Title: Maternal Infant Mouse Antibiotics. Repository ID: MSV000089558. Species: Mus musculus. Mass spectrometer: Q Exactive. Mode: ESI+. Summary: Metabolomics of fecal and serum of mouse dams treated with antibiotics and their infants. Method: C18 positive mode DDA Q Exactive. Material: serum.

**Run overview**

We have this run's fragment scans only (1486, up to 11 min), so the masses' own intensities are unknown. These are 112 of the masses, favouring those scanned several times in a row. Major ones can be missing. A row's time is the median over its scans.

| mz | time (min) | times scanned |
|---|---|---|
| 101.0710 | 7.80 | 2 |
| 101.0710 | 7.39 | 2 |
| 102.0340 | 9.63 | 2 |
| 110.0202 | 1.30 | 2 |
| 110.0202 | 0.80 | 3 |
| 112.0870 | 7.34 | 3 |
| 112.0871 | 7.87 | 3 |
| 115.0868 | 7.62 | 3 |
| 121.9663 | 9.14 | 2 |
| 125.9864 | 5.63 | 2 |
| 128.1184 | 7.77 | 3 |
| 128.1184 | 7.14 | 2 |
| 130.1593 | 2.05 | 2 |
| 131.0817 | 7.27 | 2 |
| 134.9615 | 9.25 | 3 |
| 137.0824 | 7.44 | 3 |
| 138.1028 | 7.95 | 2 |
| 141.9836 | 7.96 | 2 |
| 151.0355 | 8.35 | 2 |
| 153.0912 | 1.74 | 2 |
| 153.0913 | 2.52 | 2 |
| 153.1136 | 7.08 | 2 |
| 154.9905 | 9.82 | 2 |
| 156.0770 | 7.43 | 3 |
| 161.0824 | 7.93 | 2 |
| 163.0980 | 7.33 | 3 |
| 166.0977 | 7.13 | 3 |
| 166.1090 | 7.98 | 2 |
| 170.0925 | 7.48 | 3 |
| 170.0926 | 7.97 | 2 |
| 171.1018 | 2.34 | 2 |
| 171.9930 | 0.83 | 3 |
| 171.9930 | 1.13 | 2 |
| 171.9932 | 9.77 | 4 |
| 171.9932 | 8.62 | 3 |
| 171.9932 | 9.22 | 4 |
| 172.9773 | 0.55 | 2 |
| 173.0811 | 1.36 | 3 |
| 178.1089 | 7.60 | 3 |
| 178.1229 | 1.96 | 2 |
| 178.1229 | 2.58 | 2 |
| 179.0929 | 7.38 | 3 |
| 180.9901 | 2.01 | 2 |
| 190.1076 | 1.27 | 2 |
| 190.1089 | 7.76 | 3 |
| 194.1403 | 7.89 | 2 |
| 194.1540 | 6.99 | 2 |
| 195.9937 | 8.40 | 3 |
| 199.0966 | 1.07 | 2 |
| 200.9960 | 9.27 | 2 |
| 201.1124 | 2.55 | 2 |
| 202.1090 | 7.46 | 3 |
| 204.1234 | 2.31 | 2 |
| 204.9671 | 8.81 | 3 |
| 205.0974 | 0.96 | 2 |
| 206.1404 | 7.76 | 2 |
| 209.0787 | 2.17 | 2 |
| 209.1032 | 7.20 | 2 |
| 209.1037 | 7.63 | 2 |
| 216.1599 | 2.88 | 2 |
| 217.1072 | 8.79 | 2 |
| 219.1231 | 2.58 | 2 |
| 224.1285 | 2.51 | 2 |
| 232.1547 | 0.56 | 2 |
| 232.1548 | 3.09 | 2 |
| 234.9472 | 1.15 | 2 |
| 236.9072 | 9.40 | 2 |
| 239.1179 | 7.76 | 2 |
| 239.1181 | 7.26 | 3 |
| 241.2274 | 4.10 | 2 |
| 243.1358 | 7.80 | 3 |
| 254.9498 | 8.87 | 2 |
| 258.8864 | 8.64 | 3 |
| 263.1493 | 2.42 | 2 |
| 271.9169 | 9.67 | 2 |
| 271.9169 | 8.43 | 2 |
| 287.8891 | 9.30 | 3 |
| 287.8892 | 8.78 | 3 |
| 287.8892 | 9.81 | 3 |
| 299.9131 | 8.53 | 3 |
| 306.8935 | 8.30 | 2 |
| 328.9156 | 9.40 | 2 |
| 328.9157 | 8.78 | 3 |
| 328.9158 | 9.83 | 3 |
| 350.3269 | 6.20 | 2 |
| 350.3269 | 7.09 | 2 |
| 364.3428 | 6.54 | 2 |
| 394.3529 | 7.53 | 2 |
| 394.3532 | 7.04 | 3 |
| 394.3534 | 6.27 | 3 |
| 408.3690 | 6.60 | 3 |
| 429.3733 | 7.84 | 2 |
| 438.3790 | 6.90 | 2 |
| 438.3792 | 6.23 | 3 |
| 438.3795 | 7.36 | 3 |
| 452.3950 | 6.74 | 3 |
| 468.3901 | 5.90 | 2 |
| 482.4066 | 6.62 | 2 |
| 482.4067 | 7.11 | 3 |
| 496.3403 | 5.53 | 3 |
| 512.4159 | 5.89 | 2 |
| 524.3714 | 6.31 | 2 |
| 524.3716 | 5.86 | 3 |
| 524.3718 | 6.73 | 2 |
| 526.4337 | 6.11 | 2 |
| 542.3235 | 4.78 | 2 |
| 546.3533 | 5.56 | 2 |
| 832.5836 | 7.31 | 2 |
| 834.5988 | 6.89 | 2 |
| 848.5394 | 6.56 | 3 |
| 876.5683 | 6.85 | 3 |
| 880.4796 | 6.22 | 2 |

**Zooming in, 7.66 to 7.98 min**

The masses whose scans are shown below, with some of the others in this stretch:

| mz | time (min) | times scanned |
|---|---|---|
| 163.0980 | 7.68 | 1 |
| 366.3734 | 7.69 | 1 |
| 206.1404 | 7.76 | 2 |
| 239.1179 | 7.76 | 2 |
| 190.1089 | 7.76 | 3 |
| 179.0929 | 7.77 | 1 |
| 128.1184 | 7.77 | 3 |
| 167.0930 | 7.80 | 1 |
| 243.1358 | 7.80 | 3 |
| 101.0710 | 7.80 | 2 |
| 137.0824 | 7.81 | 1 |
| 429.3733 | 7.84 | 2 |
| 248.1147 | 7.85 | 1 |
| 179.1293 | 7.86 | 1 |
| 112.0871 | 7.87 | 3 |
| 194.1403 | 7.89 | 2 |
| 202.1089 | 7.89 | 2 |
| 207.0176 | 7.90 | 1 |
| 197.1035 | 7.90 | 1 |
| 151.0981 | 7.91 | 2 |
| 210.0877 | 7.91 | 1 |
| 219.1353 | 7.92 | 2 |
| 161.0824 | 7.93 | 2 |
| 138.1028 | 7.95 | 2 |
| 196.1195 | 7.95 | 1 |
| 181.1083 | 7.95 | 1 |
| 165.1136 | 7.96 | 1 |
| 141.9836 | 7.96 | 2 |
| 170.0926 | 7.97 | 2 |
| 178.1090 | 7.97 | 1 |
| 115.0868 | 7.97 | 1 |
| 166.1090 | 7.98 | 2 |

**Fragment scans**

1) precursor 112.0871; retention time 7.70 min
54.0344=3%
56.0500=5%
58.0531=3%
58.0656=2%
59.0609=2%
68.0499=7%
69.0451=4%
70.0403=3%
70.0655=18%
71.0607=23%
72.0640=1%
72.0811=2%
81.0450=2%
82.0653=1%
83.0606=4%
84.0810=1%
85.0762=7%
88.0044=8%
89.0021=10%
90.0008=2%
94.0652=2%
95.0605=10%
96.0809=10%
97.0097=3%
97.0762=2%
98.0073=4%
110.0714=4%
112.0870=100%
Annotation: Ion formula C5H10N3+; adduct and structure open. Confidence 1.00.
Peak formulas, by exact mass:
- 54.0344: C3H4N+ loss of C2H6N2
- 56.0500: C3H6N+ loss of C2H4N2
- 58.0656: C3H8N+ loss of C2H2N2
- 59.0609: C2H7N2+ loss of C3H3N
- 68.0499: C4H6N+ loss of CH4N2
- 69.0451: C3H5N2+ loss of C2H5N
- 70.0655: C4H8N+ loss of CH2N2
- 71.0607: C3H7N2+ loss of C2H3N
- 72.0811: C4H10N+ loss of CN2
- 81.0450: C4H5N2+ loss of CH5N
- 83.0606: C4H7N2+ loss of CH3N
- 85.0762: C4H9N2+ loss of HCN
- 95.0605: C5H7N2+ loss of NH3
- 112.0870: precursor

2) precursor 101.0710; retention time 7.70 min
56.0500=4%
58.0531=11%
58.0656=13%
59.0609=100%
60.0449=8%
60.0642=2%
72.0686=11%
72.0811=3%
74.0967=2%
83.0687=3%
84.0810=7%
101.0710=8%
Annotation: C4H9N2O+; most likely C4H8N2O as [M+H]+. No structure assigned. Confidence 0.82.
Peak formulas, by exact mass:
- 56.0500: C3H6N+ loss of CH3NO
- 58.0656: C3H8N+ loss of HNCO
- 59.0609: C2H7N2+ loss of C2H2O
- 60.0449: C2H6NO+ loss of C2H3N
- 101.0710: precursor

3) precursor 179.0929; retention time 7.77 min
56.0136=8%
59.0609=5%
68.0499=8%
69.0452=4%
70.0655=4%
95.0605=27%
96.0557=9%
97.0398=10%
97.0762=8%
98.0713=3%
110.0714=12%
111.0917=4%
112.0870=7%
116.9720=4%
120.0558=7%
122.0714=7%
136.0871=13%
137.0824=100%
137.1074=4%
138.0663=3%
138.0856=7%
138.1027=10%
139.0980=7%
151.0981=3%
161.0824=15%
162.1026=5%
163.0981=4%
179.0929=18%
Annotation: Ion formula C8H11N4O+; adduct and structure open. Confidence 0.96.
Peak formulas, by exact mass:
- 56.0136: C2H2NO+
- 59.0609: C2H7N2+
- 68.0499: C4H6N+
- 95.0605: C5H7N2+ loss of C3H4N2O
- 96.0557: C4H6N3+ loss of C4H5NO
- 97.0398: C4H5N2O+ loss of C4H6N2
- 97.0762: C5H9N2+ loss of C3H2N2O
- 110.0714: C5H8N3+ loss of C3H3NO
- 112.0870: C5H10N3+ loss of C3HNO
- 120.0558: C6H6N3+ loss of C2H5NO
- 122.0714: C6H8N3+ loss of C2H3NO
- 136.0871: C7H10N3+ loss of HNCO
- 137.0824: C6H9N4+ loss of C2H2O
- 161.0824: C8H9N4+ loss of H2O
- 179.0929: precursor

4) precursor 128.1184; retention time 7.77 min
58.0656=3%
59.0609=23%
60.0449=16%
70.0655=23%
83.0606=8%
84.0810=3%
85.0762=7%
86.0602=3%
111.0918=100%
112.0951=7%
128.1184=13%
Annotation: Ion formula C6H14N3+; adduct and structure open. Confidence 1.00.
Chance of each structure for C6H13N3 [M+H]+:
- 2-(2-methyl-4,5-dihydroimidazol-1-yl)ethanamine, CC1=NCCN1CCN 10%
- not listed 90%
Peak formulas, by exact mass:
- 59.0609: C2H7N2+ loss of C4H7N
- 70.0655: C4H8N+ loss of C2H6N2
- 83.0606: C4H7N2+ loss of C2H7N
- 85.0762: C4H9N2+ loss of C2H5N
- 111.0918: C6H11N2+ loss of NH3
- 128.1184: precursor

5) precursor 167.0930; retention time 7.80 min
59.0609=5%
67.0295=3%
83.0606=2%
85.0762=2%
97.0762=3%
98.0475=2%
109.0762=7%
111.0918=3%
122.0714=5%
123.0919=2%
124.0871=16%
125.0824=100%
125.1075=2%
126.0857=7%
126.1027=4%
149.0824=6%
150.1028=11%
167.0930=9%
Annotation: Ion formula C7H11N4O+; adduct and structure open. Confidence 0.98. Likely class: Organonitrogen compounds.
Peak formulas, by exact mass:
- 59.0609: C2H7N2+
- 109.0762: C6H9N2+ loss of CH2N2O
- 122.0714: C6H8N3+ loss of CH3NO
- 124.0871: C6H10N3+ loss of HNCO
- 125.0824: C5H9N4+ loss of C2H2O
- 149.0824: C7H9N4+ loss of H2O
- 167.0930: precursor

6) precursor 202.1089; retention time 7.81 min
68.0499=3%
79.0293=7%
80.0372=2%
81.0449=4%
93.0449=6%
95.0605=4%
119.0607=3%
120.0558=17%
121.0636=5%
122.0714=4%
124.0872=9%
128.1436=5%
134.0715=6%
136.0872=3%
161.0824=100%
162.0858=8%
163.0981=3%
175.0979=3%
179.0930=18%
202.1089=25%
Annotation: Ion formula C10H12N5+; adduct and structure open. Confidence 0.99.
Peak formulas, by exact mass:
- 79.0293: C4H3N2+
- 93.0449: C5H5N2+
- 120.0558: C6H6N3+ loss of C4H6N2
- 122.0714: C6H8N3+ loss of C4H4N2
- 124.0872: C6H10N3+ loss of C4H2N2
- 134.0715: C7H8N3+ loss of C3H4N2
- 161.0824: C8H9N4+ loss of C2H3N
- 202.1089: precursor

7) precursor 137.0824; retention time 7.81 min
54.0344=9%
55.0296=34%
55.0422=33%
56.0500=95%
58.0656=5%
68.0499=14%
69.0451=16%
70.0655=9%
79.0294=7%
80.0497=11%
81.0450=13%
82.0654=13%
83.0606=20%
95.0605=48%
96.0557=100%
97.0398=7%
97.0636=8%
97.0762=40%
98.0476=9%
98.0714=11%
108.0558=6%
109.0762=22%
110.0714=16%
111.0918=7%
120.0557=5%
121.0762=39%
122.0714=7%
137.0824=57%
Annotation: Ion formula C6H9N4+; adduct and structure open. Confidence 0.96.
Peak formulas, by exact mass:
- 54.0344: C3H4N+ loss of C3H5N3
- 55.0296: C2H3N2+ loss of C4H6N2
- 56.0500: C3H6N+ loss of C3H3N3
- 68.0499: C4H6N+ loss of C2H3N3
- 69.0451: C3H5N2+ loss of C3H4N2
- 70.0655: C4H8N+ loss of C2HN3
- 79.0294: C4H3N2+ loss of C2H6N2
- 80.0497: C5H6N+ loss of CH3N3
- 81.0450: C4H5N2+ loss of C2H4N2
- 82.0654: C5H8N+ loss of CHN3
- 83.0606: C4H7N2+ loss of C2H2N2
- 95.0605: C5H7N2+ loss of CH2N2
- 96.0557: C4H6N3+ loss of C2H3N
- 97.0762: C5H9N2+ loss of CN2
- 98.0714: C4H8N3+ loss of C2HN
- 108.0558: C5H6N3+ loss of CH3N
- 110.0714: C5H8N3+ loss of HCN
- 120.0557: C6H6N3+ loss of NH3
- 137.0824: precursor

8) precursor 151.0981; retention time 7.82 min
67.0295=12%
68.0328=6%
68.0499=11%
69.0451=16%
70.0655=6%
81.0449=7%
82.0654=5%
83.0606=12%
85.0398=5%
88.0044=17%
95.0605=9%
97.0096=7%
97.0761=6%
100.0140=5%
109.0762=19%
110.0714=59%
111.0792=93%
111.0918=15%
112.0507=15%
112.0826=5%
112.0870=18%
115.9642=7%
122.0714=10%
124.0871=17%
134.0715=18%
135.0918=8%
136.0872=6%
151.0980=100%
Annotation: Ion formula C7H11N4+; adduct and structure open. Confidence 0.99.
Peak formulas, by exact mass:
- 67.0295: C3H3N2+ loss of C4H8N2
- 68.0499: C4H6N+ loss of C3H5N3
- 69.0451: C3H5N2+ loss of C4H6N2
- 70.0655: C4H8N+ loss of C3H3N3
- 81.0449: C4H5N2+ loss of C3H6N2
- 82.0654: C5H8N+ loss of C2H3N3
- 83.0606: C4H7N2+ loss of C3H4N2
- 95.0605: C5H7N2+ loss of C2H4N2
- 97.0761: C5H9N2+ loss of C2H2N2
- 109.0762: C6H9N2+ loss of CH2N2
- 110.0714: C5H8N3+ loss of C2H3N
- 111.0918: C6H11N2+ loss of CN2
- 112.0870: C5H10N3+ loss of C2HN
- 122.0714: C6H8N3+ loss of CH3N
- 124.0871: C6H10N3+ loss of HCN
- 134.0715: C7H8N3+ loss of NH3
- 151.0980: precursor

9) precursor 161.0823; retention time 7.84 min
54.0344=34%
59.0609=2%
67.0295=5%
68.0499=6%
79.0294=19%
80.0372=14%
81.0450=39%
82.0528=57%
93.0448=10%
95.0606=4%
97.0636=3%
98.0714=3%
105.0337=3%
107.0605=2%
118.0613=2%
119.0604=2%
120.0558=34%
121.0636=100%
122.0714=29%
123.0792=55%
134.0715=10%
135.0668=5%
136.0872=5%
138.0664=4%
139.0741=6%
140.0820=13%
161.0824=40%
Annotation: Ion formula C8H9N4+; adduct and structure open. Confidence 0.94.
Peak formulas, by exact mass:
- 54.0344: C3H4N+
- 67.0295: C3H3N2+ loss of C5H6N2
- 68.0499: C4H6N+ loss of C4H3N3
- 79.0294: C4H3N2+ loss of C4H6N2
- 80.0372: C4H4N2+•
- 81.0450: C4H5N2+ loss of C4H4N2
- 93.0448: C5H5N2+ loss of C3H4N2
- 95.0606: C5H7N2+ loss of C3H2N2
- 120.0558: C6H6N3+ loss of C2H3N
- 121.0636: C6H7N3+•
- 122.0714: C6H8N3+ loss of C2HN
- 134.0715: C7H8N3+ loss of HCN
- 135.0668: C6H7N4+ loss of C2H2
- 161.0824: precursor

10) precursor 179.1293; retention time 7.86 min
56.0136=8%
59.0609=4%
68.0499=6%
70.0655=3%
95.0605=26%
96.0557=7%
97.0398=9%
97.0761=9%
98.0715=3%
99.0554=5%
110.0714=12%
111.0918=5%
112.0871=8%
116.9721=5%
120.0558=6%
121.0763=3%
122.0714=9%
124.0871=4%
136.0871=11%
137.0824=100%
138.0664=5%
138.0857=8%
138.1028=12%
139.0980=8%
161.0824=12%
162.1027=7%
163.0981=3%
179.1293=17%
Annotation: Ion formula C9H15N4+; adduct and structure open. Confidence 1.00.
Peak formulas, by exact mass:
- 59.0609: C2H7N2+
- 68.0499: C4H6N+
- 95.0605: C5H7N2+ loss of C4H8N2
- 96.0557: C4H6N3+ loss of C5H9N
- 97.0761: C5H9N2+ loss of C4H6N2
- 110.0714: C5H8N3+ loss of C4H7N
- 111.0918: C6H11N2+ loss of C3H4N2
- 112.0871: C5H10N3+ loss of C4H5N
- 120.0558: C6H6N3+ loss of C3H9N
- 122.0714: C6H8N3+ loss of C3H7N
- 136.0871: C7H10N3+ loss of C2H5N
- 137.0824: C6H9N4+ loss of C3H6
- 138.1028: C7H12N3+ loss of C2H3N
- 139.0980: C6H11N4+ loss of C3H4
- 162.1027: C9H12N3+ loss of NH3
- 179.1293: precursor

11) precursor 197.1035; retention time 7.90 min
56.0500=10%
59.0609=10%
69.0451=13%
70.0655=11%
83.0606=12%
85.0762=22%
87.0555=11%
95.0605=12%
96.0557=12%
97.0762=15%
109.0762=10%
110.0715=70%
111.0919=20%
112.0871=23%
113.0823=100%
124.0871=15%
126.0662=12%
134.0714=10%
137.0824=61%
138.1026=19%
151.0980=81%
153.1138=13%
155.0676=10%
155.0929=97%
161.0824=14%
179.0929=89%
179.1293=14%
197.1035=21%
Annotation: C8H13N4O2+; most likely C8H12N4O2 as [M+H]+. No structure assigned. Confidence 0.87.
Peak formulas, by exact mass:
- 56.0500: C3H6N+
- 59.0609: C2H7N2+
- 69.0451: C3H5N2+
- 70.0655: C4H8N+
- 83.0606: C4H7N2+
- 85.0762: C4H9N2+
- 87.0555: C3H7N2O+
- 95.0605: C5H7N2+
- 96.0557: C4H6N3+
- 97.0762: C5H9N2+
- 109.0762: C6H9N2+ loss of C2H4N2O2
- 110.0715: C5H8N3+ loss of C3H5NO2
- 111.0919: C6H11N2+ loss of C2H2N2O2
- 112.0871: C5H10N3+ loss of C3H3NO2
- 113.0823: C4H9N4+ loss of C4H4O2
- 124.0871: C6H10N3+ loss of C2H3NO2
- 126.0662: C5H8N3O+ loss of C3H5NO
- 134.0714: C7H8N3+ loss of CH5NO2
- 137.0824: C6H9N4+ loss of C2H4O2
- 138.1026: C7H12N3+ loss of CHNO2
- 151.0980: C7H11N4+ loss of CH2O2
- 153.1138: C7H13N4+ loss of CO2
- 155.0929: C6H11N4O+ loss of C2H2O
- 161.0824: C8H9N4+ loss of 2 H2O
- 179.0929: C8H11N4O+ loss of H2O
- 197.1035: precursor

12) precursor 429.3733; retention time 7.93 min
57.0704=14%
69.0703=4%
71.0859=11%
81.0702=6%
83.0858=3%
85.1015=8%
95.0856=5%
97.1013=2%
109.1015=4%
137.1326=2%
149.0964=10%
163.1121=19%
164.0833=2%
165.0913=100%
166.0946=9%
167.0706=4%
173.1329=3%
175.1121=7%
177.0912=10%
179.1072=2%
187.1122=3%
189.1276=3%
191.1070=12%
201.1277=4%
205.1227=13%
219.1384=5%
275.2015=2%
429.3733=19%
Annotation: Ion formula C29H49O2+; adduct and structure open. Confidence 0.99. Likely class: Prenol lipids.
Peak formulas, by exact mass:
- 57.0704: C4H9+
- 71.0859: C5H11+
- 81.0702: C6H9+
- 85.1015: C6H13+
- 95.0856: C7H11+
- 149.0964: C10H13O+
- 163.1121: C11H15O+
- 165.0913: C10H13O2+
- 175.1121: C12H15O+
- 177.0912: C11H13O2+
- 191.1070: C12H15O2+
- 201.1277: C14H17O+
- 205.1227: C13H17O2+
- 219.1384: C14H19O2+
- 429.3733: precursor

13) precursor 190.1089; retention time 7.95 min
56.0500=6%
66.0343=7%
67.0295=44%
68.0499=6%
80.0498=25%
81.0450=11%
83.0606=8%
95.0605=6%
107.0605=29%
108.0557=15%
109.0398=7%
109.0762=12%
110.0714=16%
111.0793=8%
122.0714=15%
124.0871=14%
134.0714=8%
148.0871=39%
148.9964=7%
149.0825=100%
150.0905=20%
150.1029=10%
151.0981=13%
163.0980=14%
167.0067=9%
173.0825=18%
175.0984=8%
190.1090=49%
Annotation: Ion formula C9H12N5+; adduct and structure open. Confidence 0.99.
Peak formulas, by exact mass:
- 56.0500: C3H6N+
- 66.0343: C4H4N+
- 67.0295: C3H3N2+
- 68.0499: C4H6N+
- 80.0498: C5H6N+
- 81.0450: C4H5N2+
- 83.0606: C4H7N2+
- 95.0605: C5H7N2+ loss of C4H5N3
- 107.0605: C6H7N2+ loss of C3H5N3
- 108.0557: C5H6N3+ loss of C4H6N2
- 109.0762: C6H9N2+ loss of C3H3N3
- 110.0714: C5H8N3+ loss of C4H4N2
- 122.0714: C6H8N3+ loss of C3H4N2
- 124.0871: C6H10N3+ loss of C3H2N2
- 134.0714: C7H8N3+ loss of C2H4N2
- 148.0871: C8H10N3+ loss of CH2N2
- 149.0825: C7H9N4+ loss of C2H3N
- 150.0905: C7H10N4+•
- 150.1029: C8H12N3+ loss of CN2
- 151.0981: C7H11N4+ loss of C2HN
- 163.0980: C8H11N4+ loss of HCN
- 173.0825: C9H9N4+ loss of NH3
- 190.1090: precursor

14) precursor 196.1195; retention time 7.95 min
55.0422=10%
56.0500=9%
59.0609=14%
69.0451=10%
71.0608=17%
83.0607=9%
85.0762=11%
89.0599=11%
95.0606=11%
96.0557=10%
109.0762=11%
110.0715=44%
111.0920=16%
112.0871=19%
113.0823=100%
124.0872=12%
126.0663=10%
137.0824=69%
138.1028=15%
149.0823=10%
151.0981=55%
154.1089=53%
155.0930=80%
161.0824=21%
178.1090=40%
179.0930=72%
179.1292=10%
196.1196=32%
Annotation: Ion formula C8H14N5O+; adduct and structure open. Confidence 0.98.
Peak formulas, by exact mass:
- 56.0500: C3H6N+
- 59.0609: C2H7N2+
- 69.0451: C3H5N2+
- 71.0608: C3H7N2+
- 83.0607: C4H7N2+
- 85.0762: C4H9N2+
- 95.0606: C5H7N2+
- 96.0557: C4H6N3+
- 109.0762: C6H9N2+ loss of C2H5N3O
- 110.0715: C5H8N3+ loss of C3H6N2O
- 111.0920: C6H11N2+ loss of C2H3N3O
- 112.0871: C5H10N3+ loss of C3H4N2O
- 113.0823: C4H9N4+ loss of C4H5NO
- 124.0872: C6H10N3+ loss of C2H4N2O
- 126.0663: C5H8N3O+ loss of C3H6N2
- 137.0824: C6H9N4+ loss of C2H5NO
- 138.1028: C7H12N3+ loss of CH2N2O
- 149.0823: C7H9N4+ loss of CH5NO
- 151.0981: C7H11N4+ loss of CH3NO
- 154.1089: C6H12N5+ loss of C2H2O
- 155.0930: C6H11N4O+ loss of C2H3N
- 161.0824: C8H9N4+ loss of H2O + NH3
- 178.1090: C8H12N5+ loss of H2O
- 179.0930: C8H11N4O+ loss of NH3
- 196.1196: precursor

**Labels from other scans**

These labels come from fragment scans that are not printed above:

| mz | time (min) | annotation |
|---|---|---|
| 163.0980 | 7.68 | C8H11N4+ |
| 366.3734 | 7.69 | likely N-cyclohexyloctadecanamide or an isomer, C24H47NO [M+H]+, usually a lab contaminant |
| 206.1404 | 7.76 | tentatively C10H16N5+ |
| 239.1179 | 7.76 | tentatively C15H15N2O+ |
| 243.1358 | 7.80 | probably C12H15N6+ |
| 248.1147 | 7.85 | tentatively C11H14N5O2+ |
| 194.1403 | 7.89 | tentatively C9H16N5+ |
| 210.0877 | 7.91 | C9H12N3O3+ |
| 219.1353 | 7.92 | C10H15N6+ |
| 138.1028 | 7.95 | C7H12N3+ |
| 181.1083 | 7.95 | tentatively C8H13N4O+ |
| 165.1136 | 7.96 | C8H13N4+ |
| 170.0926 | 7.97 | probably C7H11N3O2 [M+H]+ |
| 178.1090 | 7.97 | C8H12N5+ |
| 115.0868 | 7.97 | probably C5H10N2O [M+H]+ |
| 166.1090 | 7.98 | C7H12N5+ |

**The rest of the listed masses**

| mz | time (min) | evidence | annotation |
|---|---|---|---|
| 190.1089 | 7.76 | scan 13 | C9H12N5+ |
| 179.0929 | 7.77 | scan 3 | C8H11N4O+ |
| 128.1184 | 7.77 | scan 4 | C6H14N3+ |
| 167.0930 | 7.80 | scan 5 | C7H11N4O+ |
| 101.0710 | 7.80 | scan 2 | probably C4H8N2O [M+H]+ |
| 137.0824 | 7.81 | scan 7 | C6H9N4+ |
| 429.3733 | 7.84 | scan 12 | C29H49O2+ |
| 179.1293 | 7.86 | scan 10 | C9H15N4+ |
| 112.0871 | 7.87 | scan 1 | C5H10N3+ |
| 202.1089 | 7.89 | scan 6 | C10H12N5+ |
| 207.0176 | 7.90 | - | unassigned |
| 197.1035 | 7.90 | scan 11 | probably C8H12N4O2 [M+H]+ |
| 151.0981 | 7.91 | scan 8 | C7H11N4+ |
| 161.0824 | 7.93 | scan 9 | C8H9N4+ |
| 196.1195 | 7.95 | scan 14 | C8H14N5O+ |
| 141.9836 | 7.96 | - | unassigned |